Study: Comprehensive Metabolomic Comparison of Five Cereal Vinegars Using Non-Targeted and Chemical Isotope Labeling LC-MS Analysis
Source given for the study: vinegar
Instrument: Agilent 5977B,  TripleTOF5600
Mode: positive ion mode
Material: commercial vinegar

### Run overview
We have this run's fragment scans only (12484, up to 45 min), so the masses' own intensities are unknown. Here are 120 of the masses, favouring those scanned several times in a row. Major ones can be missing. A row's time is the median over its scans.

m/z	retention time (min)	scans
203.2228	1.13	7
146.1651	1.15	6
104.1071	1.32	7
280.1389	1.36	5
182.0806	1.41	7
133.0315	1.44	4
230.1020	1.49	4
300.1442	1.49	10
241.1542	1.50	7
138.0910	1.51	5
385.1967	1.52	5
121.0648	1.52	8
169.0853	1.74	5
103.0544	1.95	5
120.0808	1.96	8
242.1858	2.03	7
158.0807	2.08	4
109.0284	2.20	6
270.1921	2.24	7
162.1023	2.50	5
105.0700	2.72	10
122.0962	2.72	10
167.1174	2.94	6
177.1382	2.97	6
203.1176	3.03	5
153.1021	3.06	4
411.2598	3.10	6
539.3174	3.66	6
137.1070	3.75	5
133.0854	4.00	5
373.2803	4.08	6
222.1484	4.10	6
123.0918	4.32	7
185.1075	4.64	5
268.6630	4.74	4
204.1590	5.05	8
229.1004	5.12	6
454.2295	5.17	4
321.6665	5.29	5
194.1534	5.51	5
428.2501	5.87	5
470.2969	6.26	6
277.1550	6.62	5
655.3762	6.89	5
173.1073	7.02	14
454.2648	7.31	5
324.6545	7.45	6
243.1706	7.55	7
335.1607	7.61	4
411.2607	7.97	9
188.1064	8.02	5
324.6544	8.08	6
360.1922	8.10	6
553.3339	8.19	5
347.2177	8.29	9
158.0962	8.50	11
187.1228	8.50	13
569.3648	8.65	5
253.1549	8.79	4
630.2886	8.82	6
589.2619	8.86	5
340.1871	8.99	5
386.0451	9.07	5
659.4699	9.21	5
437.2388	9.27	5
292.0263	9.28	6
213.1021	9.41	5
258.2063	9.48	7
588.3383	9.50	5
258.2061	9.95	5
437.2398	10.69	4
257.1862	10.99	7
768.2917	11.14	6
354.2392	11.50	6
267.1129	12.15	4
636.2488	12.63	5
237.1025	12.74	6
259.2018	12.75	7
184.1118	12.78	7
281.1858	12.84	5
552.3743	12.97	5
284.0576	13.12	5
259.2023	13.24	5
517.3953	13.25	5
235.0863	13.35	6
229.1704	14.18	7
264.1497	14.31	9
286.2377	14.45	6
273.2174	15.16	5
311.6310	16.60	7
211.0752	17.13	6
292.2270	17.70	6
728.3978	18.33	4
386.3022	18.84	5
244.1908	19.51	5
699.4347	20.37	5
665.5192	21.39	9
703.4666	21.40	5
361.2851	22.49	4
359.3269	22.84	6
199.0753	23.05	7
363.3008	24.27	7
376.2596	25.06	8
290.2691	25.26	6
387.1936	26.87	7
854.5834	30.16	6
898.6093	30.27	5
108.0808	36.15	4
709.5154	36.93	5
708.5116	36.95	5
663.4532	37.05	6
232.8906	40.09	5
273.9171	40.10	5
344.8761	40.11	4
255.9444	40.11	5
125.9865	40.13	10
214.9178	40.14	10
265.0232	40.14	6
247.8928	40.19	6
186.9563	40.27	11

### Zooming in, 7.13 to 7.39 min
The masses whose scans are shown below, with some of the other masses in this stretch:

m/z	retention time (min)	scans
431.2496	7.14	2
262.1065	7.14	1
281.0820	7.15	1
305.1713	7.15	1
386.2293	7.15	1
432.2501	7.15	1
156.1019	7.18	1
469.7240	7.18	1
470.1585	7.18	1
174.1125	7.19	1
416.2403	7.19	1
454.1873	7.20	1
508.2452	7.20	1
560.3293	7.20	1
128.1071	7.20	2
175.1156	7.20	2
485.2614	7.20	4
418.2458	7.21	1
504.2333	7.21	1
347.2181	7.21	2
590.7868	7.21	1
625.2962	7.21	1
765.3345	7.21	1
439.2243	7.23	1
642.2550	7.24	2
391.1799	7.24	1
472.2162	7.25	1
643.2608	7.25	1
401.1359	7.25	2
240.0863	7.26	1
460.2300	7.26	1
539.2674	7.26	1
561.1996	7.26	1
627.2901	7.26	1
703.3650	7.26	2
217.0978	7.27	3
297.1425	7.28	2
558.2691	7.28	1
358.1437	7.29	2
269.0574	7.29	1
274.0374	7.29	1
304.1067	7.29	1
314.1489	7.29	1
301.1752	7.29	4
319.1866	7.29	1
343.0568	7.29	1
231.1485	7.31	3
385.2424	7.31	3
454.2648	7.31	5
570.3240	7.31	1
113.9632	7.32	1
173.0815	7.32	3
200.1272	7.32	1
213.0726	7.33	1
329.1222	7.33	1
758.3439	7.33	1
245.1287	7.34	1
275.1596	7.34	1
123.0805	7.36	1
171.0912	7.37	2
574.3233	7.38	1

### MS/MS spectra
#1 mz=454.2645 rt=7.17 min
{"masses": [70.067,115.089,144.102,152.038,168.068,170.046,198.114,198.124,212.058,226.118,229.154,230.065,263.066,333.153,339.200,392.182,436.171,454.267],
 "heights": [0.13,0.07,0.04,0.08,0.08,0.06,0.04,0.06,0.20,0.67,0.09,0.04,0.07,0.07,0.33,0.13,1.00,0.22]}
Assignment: C21H36N5O6+; most likely C21H35N5O6 as [M+H]+. No structure assigned.

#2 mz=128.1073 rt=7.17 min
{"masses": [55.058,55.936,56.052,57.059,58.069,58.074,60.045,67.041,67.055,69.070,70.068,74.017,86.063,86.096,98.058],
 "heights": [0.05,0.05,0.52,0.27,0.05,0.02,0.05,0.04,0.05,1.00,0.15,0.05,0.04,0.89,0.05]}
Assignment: The ion is C7H14NO+.
Fragment ions: m/z 86.096 C5H12N+ loss of C2H2O; m/z 69.070 C5H9+ loss of C2H5NO; m/z 67.055 C5H7+ loss of C2H7NO; m/z 60.045 C2H6NO+ loss of C5H8

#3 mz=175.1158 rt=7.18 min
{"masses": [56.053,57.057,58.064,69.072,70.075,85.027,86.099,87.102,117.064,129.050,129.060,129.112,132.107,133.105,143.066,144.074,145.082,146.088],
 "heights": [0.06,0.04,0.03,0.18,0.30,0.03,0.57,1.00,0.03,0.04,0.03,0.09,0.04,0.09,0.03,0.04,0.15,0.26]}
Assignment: The ion is C8H16NO3+. What was isolated is the M+1 isotope of that ion.

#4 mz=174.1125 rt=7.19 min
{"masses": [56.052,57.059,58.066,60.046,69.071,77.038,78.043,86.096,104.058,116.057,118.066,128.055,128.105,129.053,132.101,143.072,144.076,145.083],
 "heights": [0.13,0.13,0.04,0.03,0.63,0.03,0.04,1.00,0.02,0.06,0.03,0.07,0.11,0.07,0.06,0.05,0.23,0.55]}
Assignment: Ion formula probably C8H16NO3+. Another ion of the same compound would help confirm this.
Fragment ions: m/z 132.101 C6H14NO2+ loss of C2H2O; m/z 86.096 C5H12N+ loss of C3H4O3; m/z 69.071 C5H9+; m/z 58.066 C3H8N+

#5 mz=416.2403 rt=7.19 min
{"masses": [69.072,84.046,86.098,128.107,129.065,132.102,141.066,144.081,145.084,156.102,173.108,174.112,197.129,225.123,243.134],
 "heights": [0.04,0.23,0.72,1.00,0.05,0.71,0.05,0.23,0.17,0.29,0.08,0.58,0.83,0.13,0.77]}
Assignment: C19H34N3O7+; most likely C19H33N3O7 as [M+H]+. No structure assigned.
Fragment ions: m/z 243.134 C11H19N2O4+; m/z 225.123 C11H17N2O3+; m/z 197.129 C10H17N2O2+; m/z 174.112 C8H16NO3+; m/z 173.108 C11H13N2+; m/z 156.102 C8H14NO2+; m/z 144.081 C10H10N+; m/z 141.066 C6H9N2O2+; m/z 132.102 C6H14NO2+; m/z 129.065 C5H9N2O2+; m/z 128.107 C7H14NO+; m/z 86.098 C5H12N+

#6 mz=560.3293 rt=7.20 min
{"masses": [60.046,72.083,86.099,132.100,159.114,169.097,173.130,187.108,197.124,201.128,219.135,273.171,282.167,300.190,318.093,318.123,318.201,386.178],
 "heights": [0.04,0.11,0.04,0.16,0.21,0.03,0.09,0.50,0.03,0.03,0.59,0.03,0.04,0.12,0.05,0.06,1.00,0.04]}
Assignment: C25H46N5O9+; most likely C25H45N5O9 as [M+H]+. No structure assigned.
Fragment ions: m/z 318.201 C14H28N3O5+; m/z 318.093 C11H16N3O8+; m/z 282.167 C10H24N3O6+; m/z 219.135 C9H19N2O4+; m/z 187.108 C8H15N2O3+; m/z 173.130 C8H17N2O2+; m/z 159.114 C7H15N2O2+

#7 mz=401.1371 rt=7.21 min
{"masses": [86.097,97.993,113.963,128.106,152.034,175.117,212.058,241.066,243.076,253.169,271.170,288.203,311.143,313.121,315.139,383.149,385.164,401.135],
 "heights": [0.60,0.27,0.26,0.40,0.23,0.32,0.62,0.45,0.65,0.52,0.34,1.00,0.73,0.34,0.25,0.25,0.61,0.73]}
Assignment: Mass differences fit C3H2O3 to 315.139. Small ions: 86.097 C5H12N+.

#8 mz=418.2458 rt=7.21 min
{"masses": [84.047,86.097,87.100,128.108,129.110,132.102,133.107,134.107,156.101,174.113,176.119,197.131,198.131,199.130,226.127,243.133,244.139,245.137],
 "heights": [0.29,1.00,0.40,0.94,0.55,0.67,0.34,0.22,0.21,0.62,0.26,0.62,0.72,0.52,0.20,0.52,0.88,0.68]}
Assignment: Small ions: 132.102 C6H14NO2+, 128.108 C7H14NO+, 86.097 C5H12N+.

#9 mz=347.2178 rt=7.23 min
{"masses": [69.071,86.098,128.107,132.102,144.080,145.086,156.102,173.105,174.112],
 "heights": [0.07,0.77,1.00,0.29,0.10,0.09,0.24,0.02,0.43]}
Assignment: The ion is C16H31N2O6+.
Fragment ions: m/z 174.112 C8H16NO3+; m/z 156.102 C8H14NO2+; m/z 145.086 C7H13O3+; m/z 144.080 C10H10N+; m/z 132.102 C6H14NO2+; m/z 128.107 C7H14NO+; m/z 86.098 C5H12N+

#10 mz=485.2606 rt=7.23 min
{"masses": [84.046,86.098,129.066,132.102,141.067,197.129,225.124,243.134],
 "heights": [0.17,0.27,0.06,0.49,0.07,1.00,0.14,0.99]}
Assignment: Ion formula probably C22H37N4O8+.
Fragment ions: m/z 243.134 C11H19N2O4+; m/z 225.124 C11H17N2O3+; m/z 197.129 C10H17N2O2+; m/z 141.067 C6H9N2O2+; m/z 132.102 C6H14NO2+; m/z 129.066 C5H9N2O2+

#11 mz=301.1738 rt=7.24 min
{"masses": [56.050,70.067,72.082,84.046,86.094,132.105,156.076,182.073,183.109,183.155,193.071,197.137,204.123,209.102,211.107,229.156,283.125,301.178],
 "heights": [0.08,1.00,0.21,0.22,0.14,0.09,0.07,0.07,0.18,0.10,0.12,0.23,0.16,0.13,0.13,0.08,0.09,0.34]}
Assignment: Ion formula probably C14H25N2O5+. The call may need more than this one scan. Much of the strong signal is not assigned to this ion.

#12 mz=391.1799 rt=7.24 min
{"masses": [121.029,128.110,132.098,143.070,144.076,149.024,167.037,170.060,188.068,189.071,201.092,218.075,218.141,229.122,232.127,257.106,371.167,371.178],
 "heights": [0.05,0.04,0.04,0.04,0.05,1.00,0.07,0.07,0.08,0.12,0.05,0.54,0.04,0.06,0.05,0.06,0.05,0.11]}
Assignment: Small ions: 144.076 C5H10N3O2+. Ranked ion formulas (unconfirmed): C19H27N4O3S+ 0.12.

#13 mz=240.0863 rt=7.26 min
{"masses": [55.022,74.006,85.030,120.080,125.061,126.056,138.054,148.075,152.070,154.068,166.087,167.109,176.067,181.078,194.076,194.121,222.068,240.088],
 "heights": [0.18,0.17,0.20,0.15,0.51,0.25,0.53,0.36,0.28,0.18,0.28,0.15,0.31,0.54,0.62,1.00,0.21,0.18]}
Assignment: Ion formula probably C11H14NO5+.

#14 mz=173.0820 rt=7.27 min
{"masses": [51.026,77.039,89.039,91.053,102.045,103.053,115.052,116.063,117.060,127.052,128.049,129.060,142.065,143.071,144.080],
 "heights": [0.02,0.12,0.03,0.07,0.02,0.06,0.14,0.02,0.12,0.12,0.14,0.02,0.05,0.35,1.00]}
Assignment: Mass differences fit CH2O to 143.071. Small ions: 142.065 C10H8N+.

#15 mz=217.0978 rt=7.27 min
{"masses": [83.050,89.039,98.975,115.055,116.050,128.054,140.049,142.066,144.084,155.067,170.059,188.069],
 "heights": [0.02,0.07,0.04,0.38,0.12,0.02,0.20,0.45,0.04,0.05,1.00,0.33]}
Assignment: C12H13N2O2+; most likely C12H12N2O2 as [M+H]+. No structure assigned.
Fragment ions: m/z 188.069 C11H10NO2+ loss of CH3N; m/z 142.066 C10H8N+ loss of C2H5NO2; m/z 140.049 C10H6N+ loss of C2H7NO2; m/z 116.050 C8H6N+; m/z 115.055 C9H7+; m/z 89.039 C7H5+
Candidates for C12H12N2O2 [M+H]+, with the chance of each: 0.10 2,3,4,5-tetrahydro-1H-pyrido[4,3-b]indole-6-carboxylic acid, O=C(O)c1cccc2c3c([nH]c12)CCNC3; 0.90 none of these

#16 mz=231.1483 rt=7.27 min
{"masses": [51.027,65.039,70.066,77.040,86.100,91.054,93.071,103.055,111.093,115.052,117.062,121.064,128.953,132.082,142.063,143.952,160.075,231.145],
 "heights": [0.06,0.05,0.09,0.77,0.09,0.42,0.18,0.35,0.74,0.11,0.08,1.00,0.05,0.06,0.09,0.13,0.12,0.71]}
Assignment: Ranked ion formulas (unconfirmed): C14H19N2O+ 0.51. Top candidate: [M+H]+ of C14H18N2O. If C14H19N2O+: fragments: 160.075 C10H10NO+, 132.082 C9H10N+, 121.064 C8H9O+, 111.093 C6H11N2+, 103.055 C8H7+, 93.071 C7H9+, 91.054 C7H7+, 77.040 C6H5+, 70.066 C4H8N+, 65.039 C5H5+.

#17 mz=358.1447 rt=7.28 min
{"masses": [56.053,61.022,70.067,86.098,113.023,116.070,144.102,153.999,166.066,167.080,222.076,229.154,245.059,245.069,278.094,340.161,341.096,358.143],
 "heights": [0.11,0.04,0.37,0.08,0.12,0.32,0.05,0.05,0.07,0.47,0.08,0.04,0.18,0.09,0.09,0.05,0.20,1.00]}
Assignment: Small ions: 116.070 C5H10NO2+, 113.023 C5H5O3+.

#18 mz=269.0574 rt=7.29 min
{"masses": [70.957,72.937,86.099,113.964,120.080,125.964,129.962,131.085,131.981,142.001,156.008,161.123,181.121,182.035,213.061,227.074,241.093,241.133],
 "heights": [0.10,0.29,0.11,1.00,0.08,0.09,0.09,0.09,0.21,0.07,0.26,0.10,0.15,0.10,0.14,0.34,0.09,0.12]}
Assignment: Small ions: 131.085 C10H11+.

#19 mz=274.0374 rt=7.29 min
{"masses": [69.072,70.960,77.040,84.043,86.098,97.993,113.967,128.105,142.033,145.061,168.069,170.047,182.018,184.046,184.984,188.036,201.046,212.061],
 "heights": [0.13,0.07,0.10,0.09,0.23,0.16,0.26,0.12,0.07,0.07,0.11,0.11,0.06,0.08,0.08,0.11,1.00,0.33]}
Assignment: Small ions: 77.040 C6H5+.

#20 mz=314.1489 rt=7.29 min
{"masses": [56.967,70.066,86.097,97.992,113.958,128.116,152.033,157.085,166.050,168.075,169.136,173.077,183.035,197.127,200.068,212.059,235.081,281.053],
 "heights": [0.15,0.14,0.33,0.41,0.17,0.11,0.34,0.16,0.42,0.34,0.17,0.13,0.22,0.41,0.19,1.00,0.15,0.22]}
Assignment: Small ions: 86.097 C5H12N+, 70.066 C4H8N+.

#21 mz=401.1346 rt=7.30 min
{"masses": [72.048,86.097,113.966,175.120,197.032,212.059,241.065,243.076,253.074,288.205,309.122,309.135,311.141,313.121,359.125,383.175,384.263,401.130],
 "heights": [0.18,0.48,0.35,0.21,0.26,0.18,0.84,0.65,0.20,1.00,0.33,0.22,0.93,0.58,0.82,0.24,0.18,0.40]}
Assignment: Mass differences fit C2H2O to 359.125. Small ions: 86.097 C5H12N+.

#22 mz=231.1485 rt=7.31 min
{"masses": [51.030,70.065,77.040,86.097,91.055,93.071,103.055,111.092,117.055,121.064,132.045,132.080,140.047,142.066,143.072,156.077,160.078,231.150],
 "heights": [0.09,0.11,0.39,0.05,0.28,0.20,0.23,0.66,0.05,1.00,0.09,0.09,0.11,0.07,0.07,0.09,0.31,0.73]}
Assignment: C14H19N2O+; most likely C14H18N2O as [M+H]+. No structure assigned.
Fragment ions: m/z 231.150 C14H19N2O+ (precursor); m/z 132.080 C9H10N+ loss of C5H9NO; m/z 132.045 C8H6NO+ loss of C6H13N; m/z 121.064 C8H9O+; m/z 111.092 C6H11N2+; m/z 103.055 C8H7+; m/z 93.071 C7H9+; m/z 91.055 C7H7+; m/z 86.097 C5H12N+; m/z 70.065 C4H8N+

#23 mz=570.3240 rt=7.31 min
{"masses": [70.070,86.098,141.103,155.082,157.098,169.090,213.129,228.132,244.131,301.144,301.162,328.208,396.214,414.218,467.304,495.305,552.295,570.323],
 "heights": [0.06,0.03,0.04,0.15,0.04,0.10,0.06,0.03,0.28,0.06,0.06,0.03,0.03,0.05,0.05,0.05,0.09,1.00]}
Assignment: Ion formula probably C29H48NO10+. The call may need more than this one scan.

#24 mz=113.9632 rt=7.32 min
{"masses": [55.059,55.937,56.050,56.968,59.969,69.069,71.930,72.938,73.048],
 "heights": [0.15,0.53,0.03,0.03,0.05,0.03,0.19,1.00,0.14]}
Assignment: Likely inorganic or metal-containing ion.

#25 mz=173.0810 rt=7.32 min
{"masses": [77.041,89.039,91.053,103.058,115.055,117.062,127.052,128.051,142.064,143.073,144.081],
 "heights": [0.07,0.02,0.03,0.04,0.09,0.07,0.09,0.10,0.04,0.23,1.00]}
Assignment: No confident match or formula.

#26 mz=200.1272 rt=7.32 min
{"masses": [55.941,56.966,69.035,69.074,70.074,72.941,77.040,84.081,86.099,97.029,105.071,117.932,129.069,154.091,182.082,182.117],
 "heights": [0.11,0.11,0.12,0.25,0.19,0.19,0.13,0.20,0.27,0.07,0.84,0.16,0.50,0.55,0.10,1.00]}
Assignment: Mass differences fit H2O to 182.117. Small ions: 97.029 C5H5O2+, 84.081 C5H10N+.

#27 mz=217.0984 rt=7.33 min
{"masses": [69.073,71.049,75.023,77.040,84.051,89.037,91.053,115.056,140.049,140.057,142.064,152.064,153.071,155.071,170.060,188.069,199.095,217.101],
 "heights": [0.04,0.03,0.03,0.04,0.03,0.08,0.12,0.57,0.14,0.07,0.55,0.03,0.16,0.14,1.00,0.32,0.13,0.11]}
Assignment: C12H13N2O2+; most likely C12H12N2O2 as [M+H]+. No structure assigned.
Fragment ions: m/z 170.060 C11H8NO+ loss of CH5NO; m/z 142.064 C10H8N+ loss of C2H5NO2; m/z 140.049 C10H6N+ loss of C2H7NO2; m/z 91.053 C7H7+
Candidates for C12H12N2O2 [M+H]+, with the chance of each: 0.10 2,3,4,5-tetrahydro-1H-pyrido[4,3-b]indole-6-carboxylic acid, O=C(O)c1cccc2c3c([nH]c12)CCNC3; 0.90 none of these

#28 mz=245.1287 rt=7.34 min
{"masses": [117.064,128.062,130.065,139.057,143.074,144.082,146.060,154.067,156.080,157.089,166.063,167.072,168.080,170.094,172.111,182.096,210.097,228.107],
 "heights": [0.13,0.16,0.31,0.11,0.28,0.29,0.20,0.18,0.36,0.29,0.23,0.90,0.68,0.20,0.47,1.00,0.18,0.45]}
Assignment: Formula C14H16N2O2, ion [M+H]+. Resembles 1-Ethyl-2,3,4,9-tetrahydro-1H-beta-carboline-3-carboxylic acid (CCC1NC(C(=O)O)Cc2c1[nH]c1ccccc21) but not peak for peak; possibly an isomer.
Fragment ions: m/z 182.096 C13H12N+ loss of CH5NO2; m/z 172.111 C12H14N+ loss of C2H3NO2; m/z 168.080 C12H10N+ loss of C2H7NO2; m/z 167.072 C12H9N+•; m/z 157.089 C11H11N+•; m/z 156.080 C11H10N+ loss of C3H7NO2; m/z 146.060 C9H8NO+ loss of C5H9NO; m/z 144.082 C10H10N+; m/z 143.074 C10H9N+•; m/z 130.065 C9H8N+; m/z 128.062 C10H8+•

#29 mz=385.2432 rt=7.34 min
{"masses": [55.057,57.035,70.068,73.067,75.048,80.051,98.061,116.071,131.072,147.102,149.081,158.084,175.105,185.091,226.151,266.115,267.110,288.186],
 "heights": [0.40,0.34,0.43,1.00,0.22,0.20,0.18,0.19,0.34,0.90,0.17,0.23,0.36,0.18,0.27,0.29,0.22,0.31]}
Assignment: Small ions: 116.071 C5H10NO2+, 98.061 C5H8NO+, 80.051 C5H6N+.

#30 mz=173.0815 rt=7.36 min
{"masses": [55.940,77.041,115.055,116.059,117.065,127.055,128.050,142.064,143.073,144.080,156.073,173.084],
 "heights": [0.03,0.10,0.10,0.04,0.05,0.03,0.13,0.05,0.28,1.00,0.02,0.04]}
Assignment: Small ions: 128.050 C9H6N+.

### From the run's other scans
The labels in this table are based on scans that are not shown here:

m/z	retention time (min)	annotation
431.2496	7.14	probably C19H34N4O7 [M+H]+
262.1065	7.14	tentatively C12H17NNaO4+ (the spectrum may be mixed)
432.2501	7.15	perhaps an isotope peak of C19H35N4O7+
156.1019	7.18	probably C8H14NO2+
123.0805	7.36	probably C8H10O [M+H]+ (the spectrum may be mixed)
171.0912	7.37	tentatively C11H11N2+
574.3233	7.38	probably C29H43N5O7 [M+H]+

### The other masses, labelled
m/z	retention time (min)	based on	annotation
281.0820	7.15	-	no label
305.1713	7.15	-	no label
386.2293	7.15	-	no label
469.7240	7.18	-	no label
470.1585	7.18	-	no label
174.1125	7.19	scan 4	tentatively C8H16NO3+
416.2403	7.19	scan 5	probably C19H33N3O7 [M+H]+
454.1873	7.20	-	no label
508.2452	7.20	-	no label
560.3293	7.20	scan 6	probably C25H45N5O9 [M+H]+
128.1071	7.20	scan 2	C7H14NO+
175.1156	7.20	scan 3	perhaps an isotope peak of C8H16NO3+
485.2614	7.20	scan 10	tentatively C22H37N4O8+
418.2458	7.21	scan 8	no label
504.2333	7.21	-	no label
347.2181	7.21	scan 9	C16H31N2O6+
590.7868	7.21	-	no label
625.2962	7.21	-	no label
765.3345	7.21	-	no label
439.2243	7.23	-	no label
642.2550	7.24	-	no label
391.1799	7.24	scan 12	no label
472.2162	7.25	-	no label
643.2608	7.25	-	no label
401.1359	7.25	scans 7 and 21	no label
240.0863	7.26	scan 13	tentatively C11H14NO5+
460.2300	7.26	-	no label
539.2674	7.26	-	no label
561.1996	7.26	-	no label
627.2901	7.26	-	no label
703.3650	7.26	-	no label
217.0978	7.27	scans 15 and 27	probably C12H12N2O2 [M+H]+
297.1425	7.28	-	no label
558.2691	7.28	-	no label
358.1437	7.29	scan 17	no label
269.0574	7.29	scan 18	no label
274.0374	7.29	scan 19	no label
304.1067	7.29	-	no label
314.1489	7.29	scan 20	no label
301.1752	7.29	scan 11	tentatively C14H25N2O5+ (the spectrum may be mixed)
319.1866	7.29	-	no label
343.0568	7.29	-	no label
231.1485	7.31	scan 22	probably C14H18N2O [M+H]+
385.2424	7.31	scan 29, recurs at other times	no label (perhaps background, or a peak's tail)
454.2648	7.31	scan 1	probably C21H35N5O6 [M+H]+
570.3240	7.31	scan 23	tentatively C29H48NO10+
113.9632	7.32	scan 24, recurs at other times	probably an inorganic or metal-containing ion (perhaps background, or a peak's tail)
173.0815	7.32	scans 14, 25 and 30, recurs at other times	no label (perhaps background, or a peak's tail)
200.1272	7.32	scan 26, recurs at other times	no label (perhaps background, or a peak's tail)
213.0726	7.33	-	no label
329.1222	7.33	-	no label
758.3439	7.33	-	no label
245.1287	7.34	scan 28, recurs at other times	tentatively 1-Ethyl-2,3,4,9-tetrahydro-1H-beta-carboline-3-carboxylic acid or an isomer, C14H16N2O2 [M+H]+ (perhaps background, or a peak's tail)
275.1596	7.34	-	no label